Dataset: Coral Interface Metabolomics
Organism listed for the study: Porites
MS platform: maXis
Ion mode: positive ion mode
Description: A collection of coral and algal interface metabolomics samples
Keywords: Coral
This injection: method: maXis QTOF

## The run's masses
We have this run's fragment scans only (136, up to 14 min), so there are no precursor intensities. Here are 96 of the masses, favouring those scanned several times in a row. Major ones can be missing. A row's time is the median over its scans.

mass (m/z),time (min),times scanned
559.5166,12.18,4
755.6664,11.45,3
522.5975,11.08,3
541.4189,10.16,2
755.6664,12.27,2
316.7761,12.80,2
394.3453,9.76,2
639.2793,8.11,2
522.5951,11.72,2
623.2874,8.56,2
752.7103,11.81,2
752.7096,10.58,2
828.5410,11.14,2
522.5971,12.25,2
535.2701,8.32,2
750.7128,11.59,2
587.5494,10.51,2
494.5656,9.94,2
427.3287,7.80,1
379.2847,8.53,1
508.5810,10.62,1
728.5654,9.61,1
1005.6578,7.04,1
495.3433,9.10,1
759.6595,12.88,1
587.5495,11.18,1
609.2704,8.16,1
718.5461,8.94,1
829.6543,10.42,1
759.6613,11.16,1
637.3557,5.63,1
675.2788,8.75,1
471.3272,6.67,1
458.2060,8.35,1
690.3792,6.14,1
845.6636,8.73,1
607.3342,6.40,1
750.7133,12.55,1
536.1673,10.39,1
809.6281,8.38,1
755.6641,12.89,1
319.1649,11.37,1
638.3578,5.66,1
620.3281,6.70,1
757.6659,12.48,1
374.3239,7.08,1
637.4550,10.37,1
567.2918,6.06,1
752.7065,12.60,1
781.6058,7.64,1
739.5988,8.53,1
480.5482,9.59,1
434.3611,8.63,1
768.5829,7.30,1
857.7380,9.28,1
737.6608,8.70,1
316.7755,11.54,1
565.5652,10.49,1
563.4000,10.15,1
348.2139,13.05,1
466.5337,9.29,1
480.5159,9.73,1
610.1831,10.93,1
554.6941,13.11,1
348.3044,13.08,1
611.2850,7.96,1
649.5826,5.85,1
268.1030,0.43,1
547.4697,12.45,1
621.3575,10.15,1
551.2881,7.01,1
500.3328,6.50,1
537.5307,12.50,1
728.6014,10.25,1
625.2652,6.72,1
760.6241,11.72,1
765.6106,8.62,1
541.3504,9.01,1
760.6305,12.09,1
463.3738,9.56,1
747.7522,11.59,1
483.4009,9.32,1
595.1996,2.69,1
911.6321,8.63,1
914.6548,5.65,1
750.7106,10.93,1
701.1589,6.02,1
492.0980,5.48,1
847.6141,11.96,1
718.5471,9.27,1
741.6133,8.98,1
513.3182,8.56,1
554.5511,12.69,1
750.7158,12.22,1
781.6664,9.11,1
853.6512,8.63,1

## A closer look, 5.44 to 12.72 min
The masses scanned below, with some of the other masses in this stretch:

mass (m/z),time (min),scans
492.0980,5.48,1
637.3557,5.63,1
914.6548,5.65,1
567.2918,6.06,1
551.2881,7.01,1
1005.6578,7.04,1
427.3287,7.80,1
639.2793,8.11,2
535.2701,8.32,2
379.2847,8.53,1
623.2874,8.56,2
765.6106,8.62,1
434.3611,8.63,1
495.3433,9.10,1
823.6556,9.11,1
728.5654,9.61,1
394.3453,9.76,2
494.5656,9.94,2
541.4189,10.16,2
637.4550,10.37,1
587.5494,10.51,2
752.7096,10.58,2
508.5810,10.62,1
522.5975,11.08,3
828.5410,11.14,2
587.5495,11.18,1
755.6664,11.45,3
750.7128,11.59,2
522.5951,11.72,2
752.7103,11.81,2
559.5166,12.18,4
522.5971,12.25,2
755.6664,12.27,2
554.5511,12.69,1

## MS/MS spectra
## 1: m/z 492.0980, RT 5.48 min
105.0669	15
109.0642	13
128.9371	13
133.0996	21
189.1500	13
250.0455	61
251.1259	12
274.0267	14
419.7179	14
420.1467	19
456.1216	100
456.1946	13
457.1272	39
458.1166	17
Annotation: Mass differences fit HCl to 456.1216. Formula: undetermined. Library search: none.

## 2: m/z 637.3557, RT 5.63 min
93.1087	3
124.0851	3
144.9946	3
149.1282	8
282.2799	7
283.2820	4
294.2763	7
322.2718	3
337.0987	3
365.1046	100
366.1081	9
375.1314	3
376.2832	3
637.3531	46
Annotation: Tentative composition C32H54NaO11+. (p = 0.60).
Annotated peaks: 637.3531 = C32H54NaO11+ (precursor); 365.1046 = C12H22NaO11+

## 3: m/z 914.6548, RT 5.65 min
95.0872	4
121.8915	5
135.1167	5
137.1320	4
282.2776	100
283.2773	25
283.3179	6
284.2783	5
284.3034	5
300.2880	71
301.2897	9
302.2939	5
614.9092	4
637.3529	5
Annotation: Tentative composition C50H92NO13+.

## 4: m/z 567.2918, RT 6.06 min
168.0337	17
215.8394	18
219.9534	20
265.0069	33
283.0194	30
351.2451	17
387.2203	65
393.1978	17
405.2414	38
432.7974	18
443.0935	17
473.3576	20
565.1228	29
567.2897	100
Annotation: Mass differences fit C6H10O5 to 405.2414. Formula: undetermined. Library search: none.

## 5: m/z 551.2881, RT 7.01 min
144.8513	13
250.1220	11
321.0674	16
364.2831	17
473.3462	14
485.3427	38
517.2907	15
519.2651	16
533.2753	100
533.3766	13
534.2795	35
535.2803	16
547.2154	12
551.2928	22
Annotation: Ion C31H35N8O2+, likely [M+H]+ of C31H34N8O2; structure open. Much of the strong signal is not assigned to this ion.

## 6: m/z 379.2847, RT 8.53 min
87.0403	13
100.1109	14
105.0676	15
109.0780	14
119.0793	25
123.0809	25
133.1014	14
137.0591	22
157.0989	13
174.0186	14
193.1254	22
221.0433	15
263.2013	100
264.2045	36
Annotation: Tentative composition C23H39O4+. Much of the strong signal is not assigned to this ion.

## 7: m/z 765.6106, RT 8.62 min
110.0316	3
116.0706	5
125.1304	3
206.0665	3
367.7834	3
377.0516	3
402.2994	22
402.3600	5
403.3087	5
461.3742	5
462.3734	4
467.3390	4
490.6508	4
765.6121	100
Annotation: Low-mass fragments fit 116.0706 C5H10NO2+. Formula: undetermined. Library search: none.

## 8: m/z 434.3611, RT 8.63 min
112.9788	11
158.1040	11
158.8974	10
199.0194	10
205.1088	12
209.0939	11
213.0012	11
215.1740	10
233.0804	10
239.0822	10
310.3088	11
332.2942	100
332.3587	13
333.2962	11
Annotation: Ranked ion formulas (unconfirmed): C27H48NO3+ 0.14. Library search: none.

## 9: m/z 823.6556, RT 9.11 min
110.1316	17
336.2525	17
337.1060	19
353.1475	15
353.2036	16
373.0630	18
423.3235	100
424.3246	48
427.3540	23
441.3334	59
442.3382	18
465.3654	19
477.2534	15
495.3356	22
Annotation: Tentative composition C54H88NaO4+. Much of the strong signal is not assigned to this ion.

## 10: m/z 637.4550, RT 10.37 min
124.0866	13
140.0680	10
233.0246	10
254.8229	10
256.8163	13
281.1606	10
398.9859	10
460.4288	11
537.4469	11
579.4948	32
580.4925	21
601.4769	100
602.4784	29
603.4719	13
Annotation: Mass differences fit HCl to 601.4769. Low-mass fragments fit 124.0866 C6H10N3+. Formula: undetermined. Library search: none.

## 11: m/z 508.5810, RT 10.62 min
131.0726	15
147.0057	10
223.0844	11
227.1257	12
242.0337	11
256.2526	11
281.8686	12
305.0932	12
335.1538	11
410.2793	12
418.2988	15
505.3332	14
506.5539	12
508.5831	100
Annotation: Tentative composition C35H74N+. Much of the strong signal is not assigned to this ion.

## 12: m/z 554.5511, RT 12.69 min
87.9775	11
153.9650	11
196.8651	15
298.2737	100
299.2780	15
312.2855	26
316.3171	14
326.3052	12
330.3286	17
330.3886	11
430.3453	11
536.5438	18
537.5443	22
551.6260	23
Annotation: Tentative composition C35H72NO3+. Much of the strong signal is not assigned to this ion.

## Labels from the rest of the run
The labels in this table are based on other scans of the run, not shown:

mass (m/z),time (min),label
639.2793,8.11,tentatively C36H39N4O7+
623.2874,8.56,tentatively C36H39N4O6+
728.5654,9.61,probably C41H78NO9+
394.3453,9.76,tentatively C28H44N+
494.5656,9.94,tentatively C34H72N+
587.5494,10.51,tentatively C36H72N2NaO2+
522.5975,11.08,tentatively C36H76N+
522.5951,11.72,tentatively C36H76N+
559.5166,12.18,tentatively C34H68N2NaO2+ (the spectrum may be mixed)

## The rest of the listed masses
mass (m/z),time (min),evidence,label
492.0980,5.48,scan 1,not assigned
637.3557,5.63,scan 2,tentatively C32H54NaO11+
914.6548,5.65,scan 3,tentatively C50H92NO13+
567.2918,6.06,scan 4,not assigned
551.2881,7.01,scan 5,probably C31H34N8O2 [M+H]+ (the spectrum may be mixed)
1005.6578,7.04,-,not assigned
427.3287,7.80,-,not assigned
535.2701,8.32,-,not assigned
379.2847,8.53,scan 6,tentatively C23H39O4+ (the spectrum may be mixed)
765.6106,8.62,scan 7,not assigned
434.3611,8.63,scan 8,not assigned
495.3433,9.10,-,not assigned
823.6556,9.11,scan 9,tentatively C54H88NaO4+ (the spectrum may be mixed)
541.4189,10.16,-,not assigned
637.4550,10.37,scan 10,not assigned
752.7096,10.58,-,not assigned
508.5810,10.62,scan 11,tentatively C35H74N+ (the spectrum may be mixed)
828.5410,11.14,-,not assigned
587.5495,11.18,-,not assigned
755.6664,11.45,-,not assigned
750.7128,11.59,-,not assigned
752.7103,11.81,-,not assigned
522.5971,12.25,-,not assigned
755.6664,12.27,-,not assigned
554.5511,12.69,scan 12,tentatively C35H72NO3+ (the spectrum may be mixed)